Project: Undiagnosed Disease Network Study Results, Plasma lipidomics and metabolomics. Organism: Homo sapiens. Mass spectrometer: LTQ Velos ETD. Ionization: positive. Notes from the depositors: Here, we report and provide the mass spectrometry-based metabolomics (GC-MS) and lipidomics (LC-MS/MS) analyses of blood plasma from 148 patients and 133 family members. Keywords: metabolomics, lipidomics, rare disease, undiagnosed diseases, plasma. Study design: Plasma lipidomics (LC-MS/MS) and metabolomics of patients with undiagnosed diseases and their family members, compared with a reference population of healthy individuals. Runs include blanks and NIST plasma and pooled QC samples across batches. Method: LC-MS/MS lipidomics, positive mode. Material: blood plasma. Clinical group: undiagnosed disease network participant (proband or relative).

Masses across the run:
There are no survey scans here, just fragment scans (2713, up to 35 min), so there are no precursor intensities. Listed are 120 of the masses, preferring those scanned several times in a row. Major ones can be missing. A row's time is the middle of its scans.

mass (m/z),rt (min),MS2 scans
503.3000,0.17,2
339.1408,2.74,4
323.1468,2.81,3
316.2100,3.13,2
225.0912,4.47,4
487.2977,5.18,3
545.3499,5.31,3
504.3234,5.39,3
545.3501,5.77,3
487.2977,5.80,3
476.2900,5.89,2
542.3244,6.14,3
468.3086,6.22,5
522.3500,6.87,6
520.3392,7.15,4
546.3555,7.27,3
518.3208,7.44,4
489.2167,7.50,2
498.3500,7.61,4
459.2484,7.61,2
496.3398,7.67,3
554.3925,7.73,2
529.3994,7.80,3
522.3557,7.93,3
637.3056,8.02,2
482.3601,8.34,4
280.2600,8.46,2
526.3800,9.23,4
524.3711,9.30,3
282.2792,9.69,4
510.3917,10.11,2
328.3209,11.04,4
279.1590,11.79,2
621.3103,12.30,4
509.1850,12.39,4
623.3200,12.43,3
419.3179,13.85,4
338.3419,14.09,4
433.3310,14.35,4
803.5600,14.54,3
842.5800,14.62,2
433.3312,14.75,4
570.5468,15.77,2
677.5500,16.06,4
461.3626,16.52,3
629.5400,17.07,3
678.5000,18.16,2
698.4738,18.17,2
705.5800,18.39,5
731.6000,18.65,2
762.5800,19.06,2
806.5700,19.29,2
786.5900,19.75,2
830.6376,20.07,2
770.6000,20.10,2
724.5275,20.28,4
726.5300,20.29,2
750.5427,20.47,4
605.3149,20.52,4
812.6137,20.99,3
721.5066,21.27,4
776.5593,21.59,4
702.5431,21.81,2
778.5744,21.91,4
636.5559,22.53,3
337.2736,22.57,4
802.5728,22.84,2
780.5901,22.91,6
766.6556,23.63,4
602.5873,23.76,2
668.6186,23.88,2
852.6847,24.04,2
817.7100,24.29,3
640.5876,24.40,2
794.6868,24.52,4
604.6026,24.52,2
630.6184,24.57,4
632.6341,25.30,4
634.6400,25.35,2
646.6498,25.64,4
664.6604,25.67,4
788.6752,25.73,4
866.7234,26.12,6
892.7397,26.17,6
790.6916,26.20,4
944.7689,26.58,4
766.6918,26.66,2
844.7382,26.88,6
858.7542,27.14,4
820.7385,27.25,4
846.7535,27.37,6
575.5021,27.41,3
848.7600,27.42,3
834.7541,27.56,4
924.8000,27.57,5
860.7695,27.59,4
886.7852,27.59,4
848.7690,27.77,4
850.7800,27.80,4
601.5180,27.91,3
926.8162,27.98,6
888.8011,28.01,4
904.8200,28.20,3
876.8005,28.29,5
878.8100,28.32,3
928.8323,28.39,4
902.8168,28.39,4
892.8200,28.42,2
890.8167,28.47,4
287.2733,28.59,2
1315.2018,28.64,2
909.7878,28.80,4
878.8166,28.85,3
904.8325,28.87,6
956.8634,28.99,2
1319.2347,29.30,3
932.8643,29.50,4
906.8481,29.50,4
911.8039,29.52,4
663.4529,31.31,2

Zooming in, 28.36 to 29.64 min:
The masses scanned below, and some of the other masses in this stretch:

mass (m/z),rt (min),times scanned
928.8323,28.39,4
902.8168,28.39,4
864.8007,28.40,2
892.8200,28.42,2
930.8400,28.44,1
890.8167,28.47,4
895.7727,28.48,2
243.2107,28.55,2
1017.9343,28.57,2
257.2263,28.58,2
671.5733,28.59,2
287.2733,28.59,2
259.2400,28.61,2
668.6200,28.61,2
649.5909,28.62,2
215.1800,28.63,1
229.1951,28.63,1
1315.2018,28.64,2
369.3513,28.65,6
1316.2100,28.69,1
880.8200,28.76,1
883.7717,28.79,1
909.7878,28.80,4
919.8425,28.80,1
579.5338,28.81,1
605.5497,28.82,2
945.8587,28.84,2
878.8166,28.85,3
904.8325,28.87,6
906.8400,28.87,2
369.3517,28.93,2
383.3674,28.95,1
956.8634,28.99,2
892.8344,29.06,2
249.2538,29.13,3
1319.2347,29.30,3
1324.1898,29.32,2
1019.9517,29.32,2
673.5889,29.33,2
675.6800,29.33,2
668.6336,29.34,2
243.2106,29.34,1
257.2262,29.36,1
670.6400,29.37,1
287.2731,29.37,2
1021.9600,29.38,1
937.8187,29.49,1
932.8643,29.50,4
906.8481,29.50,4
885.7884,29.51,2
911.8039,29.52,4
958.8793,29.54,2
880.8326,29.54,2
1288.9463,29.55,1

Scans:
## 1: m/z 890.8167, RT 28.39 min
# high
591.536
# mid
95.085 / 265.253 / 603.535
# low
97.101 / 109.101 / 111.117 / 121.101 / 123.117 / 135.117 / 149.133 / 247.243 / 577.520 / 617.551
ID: triacylglycerol; TG 53:2; C56H104O6; [M+NH4]+.
Peaks: 95.085 C7H11+; 97.101 C7H13+; 109.101 C8H13+; 121.101 C9H13+; 123.117 C9H15+; 135.117 C10H15+; 247.243 C18H31+; 265.253 C18H33O+; 577.520 C37H69O4+; 591.536 C38H71O4+; 603.535 C39H71O4+; 617.551 C40H73O4+

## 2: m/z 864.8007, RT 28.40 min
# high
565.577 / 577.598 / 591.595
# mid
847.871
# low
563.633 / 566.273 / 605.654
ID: The ion is C54H106NO6+. This scan alone may not settle the call.

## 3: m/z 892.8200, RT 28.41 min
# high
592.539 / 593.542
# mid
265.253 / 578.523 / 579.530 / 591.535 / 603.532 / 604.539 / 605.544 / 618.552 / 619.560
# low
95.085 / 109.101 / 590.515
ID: The ion is C56H108NO6+. The selected precursor is its M+2 isotope peak.

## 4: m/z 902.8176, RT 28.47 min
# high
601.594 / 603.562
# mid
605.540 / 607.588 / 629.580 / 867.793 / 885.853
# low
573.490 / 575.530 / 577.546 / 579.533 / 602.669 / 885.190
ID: The ion is C57H108NO6+. This scan alone may not settle the call.

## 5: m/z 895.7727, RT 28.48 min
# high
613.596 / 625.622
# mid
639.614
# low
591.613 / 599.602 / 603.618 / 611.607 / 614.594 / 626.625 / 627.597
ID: Elutes with scan 1, and together they fit one molecule, C56H104O6, as [M+NH4]+ there and [M+Na]+ here. That would make the ion C56H104NaO6+.

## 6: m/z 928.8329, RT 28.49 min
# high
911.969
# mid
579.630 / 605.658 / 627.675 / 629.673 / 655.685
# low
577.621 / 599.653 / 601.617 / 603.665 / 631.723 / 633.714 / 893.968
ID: Ion formula probably C59H110NO6+. This scan alone may not settle the call.

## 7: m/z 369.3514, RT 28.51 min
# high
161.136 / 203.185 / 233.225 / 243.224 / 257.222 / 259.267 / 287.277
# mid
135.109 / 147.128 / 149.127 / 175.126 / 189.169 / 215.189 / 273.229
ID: The ion is C27H45+. This scan alone may not settle the call. Much of the strong signal is not assigned to this ion.

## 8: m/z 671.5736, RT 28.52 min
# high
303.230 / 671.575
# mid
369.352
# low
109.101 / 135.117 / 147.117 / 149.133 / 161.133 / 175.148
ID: C45H76O2, [M+Na]+: CE 18:2 or an isomer (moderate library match). Belongs to cholesteryl ester.
Peaks: 161.133 C12H17+; 303.230 C18H32NaO2+; 369.352 C27H45+; 671.575 C45H76NaO2+ (precursor)

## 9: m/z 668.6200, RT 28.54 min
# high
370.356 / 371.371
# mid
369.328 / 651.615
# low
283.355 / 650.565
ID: Ion formula probably C41H82NO5+. This scan alone may not settle the call. Much of the strong signal is not assigned to this ion.

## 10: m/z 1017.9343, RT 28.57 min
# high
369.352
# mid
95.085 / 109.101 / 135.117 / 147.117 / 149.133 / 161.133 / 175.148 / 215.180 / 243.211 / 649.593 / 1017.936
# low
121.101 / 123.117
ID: By mass alone: 161.133 C12H17+, 149.133 C11H17+, 147.117 C11H15+, 135.117 C10H15+, 123.117 C9H15+, 121.101 C9H13+, 109.101 C8H13+, 95.085 C7H11+. No formula scored well. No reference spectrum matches.

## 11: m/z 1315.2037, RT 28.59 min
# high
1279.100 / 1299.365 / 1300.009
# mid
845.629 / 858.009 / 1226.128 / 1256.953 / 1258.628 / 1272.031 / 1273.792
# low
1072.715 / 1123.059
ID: Ion formula probably C90H156NO4+. Another ion of the same compound would help confirm this. Much of the strong signal is not assigned to this ion.

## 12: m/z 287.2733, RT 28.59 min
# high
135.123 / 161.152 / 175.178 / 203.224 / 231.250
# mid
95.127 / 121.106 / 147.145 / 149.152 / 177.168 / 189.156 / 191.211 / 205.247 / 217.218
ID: The ion is C21H35+. This scan alone may not settle the call. Much of the strong signal is not assigned to this ion.

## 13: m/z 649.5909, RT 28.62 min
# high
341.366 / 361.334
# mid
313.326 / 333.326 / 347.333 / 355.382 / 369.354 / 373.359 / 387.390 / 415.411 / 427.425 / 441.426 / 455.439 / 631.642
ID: Comes out with scan 8, and the two masses fit one molecule, C45H76O2, as [M+Na]+ there and [M+H]+ here. The ion is then C45H77O2+.

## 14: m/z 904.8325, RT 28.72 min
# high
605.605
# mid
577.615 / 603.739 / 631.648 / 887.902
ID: The ion is C57H110NO6+. This scan alone may not settle the call.

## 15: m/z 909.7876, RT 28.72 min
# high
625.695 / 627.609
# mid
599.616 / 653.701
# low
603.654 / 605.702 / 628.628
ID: Likely formula C57H106O6 ([M+Na]+, ion C57H106NaO6+). Likely class: Glycerolipids. This scan alone may not settle the call.
Peaks: 627.609 C43H79O2+

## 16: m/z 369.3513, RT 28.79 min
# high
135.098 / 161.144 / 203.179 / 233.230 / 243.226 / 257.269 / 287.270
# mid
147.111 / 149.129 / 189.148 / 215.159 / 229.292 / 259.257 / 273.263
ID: Ion formula probably C27H45+. This scan alone may not settle the call. Much of the strong signal is not assigned to this ion.

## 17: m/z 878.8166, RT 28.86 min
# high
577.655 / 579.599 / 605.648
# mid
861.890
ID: The ion is C55H108NO6+. Likely class: Glycerolipids. This scan alone may not settle the call.

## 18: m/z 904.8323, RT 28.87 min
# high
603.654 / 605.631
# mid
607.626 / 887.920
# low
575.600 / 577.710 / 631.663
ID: Appears at about the same time as scan 15, and the two masses fit one molecule, C57H106O6, as [M+Na]+ there and [M+NH4]+ here. That would make the ion C57H110NO6+.

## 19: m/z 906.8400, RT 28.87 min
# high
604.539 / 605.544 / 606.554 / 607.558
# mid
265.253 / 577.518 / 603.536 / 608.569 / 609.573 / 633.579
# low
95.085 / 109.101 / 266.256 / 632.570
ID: Ion formula probably C57H110NO6+. The selected precursor is its M+2 isotope peak.

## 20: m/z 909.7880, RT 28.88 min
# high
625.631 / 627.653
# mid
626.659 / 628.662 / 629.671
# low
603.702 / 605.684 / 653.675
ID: The ion is C57H106NaO6+. This scan alone may not settle the call.

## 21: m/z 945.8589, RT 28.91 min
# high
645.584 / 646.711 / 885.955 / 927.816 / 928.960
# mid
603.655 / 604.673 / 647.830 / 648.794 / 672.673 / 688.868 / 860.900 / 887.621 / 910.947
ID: Ion formula probably C59H113N2O6+. Another ion of the same compound would help confirm this.

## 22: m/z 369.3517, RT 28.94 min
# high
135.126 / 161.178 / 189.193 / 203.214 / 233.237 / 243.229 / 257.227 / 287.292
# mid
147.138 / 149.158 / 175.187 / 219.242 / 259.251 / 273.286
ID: The ion is C27H45+. This scan alone may not settle the call. Much of the strong signal is not assigned to this ion.

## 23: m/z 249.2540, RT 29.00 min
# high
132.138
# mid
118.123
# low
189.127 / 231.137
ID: By mass alone: 132.138 C7H18NO+, 118.123 C6H16NO+. No formula scored well. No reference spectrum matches.

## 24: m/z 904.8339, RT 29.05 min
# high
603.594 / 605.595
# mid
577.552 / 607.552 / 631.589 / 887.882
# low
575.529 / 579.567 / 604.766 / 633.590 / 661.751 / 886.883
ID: This mass peaks at the same time as that of scan 15, and the two masses fit one molecule, C57H106O6, as [M+Na]+ there and [M+NH4]+ here. The ion is then C57H110NO6+.
Peaks: 631.589 C38H79O6+

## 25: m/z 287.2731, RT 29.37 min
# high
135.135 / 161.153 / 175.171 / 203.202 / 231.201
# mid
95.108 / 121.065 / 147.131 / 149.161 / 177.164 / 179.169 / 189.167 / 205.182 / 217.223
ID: The ion is C21H35+. This scan alone may not settle the call. Much of the strong signal is not assigned to this ion.

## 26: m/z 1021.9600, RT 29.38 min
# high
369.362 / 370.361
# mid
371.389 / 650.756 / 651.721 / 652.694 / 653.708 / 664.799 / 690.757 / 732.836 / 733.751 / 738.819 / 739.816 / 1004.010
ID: Ion formula probably C72H123O2+. The selected precursor is its M+2 isotope peak.

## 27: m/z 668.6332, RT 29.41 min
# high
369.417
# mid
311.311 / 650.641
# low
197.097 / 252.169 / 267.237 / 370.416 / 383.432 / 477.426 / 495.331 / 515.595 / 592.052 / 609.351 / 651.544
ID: The ion is C45H82NO2+. This scan alone may not settle the call. Much of the strong signal is not assigned to this ion.

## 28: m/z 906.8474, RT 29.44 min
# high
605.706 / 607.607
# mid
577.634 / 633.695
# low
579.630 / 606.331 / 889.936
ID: Ion formula probably C57H112NO6+. This scan alone may not settle the call.

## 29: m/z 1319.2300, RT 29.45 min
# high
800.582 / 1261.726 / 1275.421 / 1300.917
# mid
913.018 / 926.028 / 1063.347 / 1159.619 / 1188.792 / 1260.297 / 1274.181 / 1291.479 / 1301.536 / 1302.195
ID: Ion formula probably C90H160NO4+. Another ion of the same compound would help confirm this.

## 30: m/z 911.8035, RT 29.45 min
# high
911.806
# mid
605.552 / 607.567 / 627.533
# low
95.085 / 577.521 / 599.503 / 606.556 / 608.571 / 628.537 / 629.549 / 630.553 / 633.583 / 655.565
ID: Likely formula C57H108O6 ([M+Na]+, ion C57H108NaO6+). Likely class: Glycerolipids.
Peaks: 95.085 C7H11+; 577.521 C37H69O4+; 599.503 C37H68NaO4+; 605.552 C39H73O4+; 607.567 C39H75O4+; 627.533 C39H72NaO4+; 633.583 C41H77O4+; 655.565 C41H76NaO4+; 911.806 C57H108NaO6+ (precursor)

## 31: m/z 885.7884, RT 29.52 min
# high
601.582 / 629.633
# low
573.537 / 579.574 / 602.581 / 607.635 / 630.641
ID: The ion is C55H106NaO6+. This scan alone may not settle the call.

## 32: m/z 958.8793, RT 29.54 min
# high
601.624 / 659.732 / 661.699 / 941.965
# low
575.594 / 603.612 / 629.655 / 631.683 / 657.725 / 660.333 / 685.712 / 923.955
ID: Ion formula probably C61H116NO6+. This scan alone may not settle the call.

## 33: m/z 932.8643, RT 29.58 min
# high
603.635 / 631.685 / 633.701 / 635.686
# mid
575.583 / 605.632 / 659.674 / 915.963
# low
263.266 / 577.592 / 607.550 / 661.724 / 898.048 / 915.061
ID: The ion is C59H114NO6+. This scan alone may not settle the call.

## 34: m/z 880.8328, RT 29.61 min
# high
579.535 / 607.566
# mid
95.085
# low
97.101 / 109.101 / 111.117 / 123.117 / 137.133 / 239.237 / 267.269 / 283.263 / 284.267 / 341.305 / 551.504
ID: Level 3: TG 52:0 | C55H106O6 | [M+NH4]+. Only the total of carbons and double bonds is known.
Peaks: 95.085 C7H11+; 97.101 C7H13+; 109.101 C8H13+; 123.117 C9H15+; 239.237 C16H31O+; 267.269 C18H35O+; 283.263 C18H35O2+; 551.504 C35H67O4+; 579.535 C37H71O4+; 607.566 C39H75O4+

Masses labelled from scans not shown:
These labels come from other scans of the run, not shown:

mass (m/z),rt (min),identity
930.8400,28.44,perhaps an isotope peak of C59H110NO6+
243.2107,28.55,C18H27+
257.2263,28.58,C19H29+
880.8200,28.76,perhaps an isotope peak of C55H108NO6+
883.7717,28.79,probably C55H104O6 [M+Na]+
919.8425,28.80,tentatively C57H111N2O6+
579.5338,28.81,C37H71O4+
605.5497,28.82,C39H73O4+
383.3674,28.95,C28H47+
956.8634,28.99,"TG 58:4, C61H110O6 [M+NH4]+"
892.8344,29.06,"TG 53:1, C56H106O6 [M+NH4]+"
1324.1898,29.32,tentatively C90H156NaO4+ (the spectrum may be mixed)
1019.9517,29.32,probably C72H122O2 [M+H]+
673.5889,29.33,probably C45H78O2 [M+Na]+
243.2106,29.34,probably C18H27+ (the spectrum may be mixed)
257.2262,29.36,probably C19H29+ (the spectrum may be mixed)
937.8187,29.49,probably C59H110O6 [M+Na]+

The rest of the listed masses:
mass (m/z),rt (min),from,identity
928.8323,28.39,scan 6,tentatively C59H110NO6+
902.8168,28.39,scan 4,probably C57H108NO6+
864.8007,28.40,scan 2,probably C54H106NO6+
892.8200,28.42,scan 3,perhaps an isotope peak of C56H108NO6+
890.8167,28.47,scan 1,"TG 53:2, C56H104O6 [M+NH4]+"
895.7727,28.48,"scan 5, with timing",probably [M+Na]+ of the molecule that gives 890.8167 (TG 53:2)
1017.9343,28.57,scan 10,no label
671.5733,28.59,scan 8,"tentatively CE 18:2 or an isomer, C45H76O2 [M+Na]+"
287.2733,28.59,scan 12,probably C21H35+ (the spectrum may be mixed)
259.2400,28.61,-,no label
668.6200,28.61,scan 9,tentatively C41H82NO5+ (the spectrum may be mixed)
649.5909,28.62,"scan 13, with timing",probably [M+H]+ of the molecule that gives 671.5733 (tentatively CE 18:2 or an isomer)
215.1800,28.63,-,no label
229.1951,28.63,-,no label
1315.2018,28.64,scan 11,tentatively C90H156NO4+ (the spectrum may be mixed)
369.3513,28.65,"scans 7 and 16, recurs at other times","probably C27H45+ (the spectrum may be mixed) (perhaps background, or a peak's tail)"
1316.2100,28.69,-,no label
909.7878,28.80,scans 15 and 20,probably C57H106O6 [M+Na]+
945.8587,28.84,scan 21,tentatively C59H113N2O6+
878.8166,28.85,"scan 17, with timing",probably [M+NH4]+ of the molecule that gives 883.7717 (C55H104O6)
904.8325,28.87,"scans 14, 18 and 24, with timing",probably [M+NH4]+ of the molecule that gives 909.7878 (C57H106O6)
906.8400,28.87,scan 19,perhaps an isotope peak of C57H110NO6+
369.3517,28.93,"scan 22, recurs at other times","probably C27H45+ (the spectrum may be mixed) (perhaps background, or a peak's tail)"
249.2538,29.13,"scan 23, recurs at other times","no label (perhaps background, or a peak's tail)"
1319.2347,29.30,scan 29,tentatively C90H160NO4+
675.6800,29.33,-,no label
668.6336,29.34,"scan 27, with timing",probably [M+NH4]+ of the molecule that gives 673.5889 (C45H78O2)
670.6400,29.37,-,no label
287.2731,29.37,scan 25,probably C21H35+ (the spectrum may be mixed)
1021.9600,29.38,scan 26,perhaps an isotope peak of C72H123O2+
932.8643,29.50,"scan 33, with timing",probably [M+NH4]+ of the molecule that gives 937.8187 (C59H110O6)
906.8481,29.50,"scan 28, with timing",probably [M+NH4]+ of the molecule that gives 911.8039 (C57H108O6)
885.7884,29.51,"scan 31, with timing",probably [M+Na]+ of the molecule that gives 880.8326 (TG 52:0)
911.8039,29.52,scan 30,probably C57H108O6 [M+Na]+
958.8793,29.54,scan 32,tentatively C61H116NO6+
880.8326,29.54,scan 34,"TG 52:0, C55H106O6 [M+NH4]+"
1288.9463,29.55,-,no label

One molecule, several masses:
- At 28.47 min, 2 masses probably come from one molecule, TG 53:2 (C56H104O6): 890.8167 [M+NH4]+ and 895.7727 [M+Na]+.
- At 28.59 min, 2 masses probably come from one molecule, tentatively CE 18:2 or an isomer (C45H76O2): 671.5733 [M+Na]+ and 649.5909 [M+H]+.
- At 28.79 min, 2 masses probably come from one molecule, C55H104O6: 883.7717 [M+Na]+ and 878.8166 [M+NH4]+.
- At 28.80 min, 2 masses probably come from one molecule, C57H106O6: 909.7878 [M+Na]+ and 904.8325 [M+NH4]+.
- At 29.33 min, 2 masses probably come from one molecule, C45H78O2: 673.5889 [M+Na]+ and 668.6336 [M+NH4]+.
- At 29.49 min, 2 masses probably come from one molecule, C59H110O6: 937.8187 [M+Na]+ and 932.8643 [M+NH4]+.
- At 29.52 min, 2 masses probably come from one molecule, C57H108O6: 911.8039 [M+Na]+ and 906.8481 [M+NH4]+.
- At 29.54 min, 2 masses probably come from one molecule, TG 52:0 (C55H106O6): 880.8326 [M+NH4]+ and 885.7884 [M+Na]+.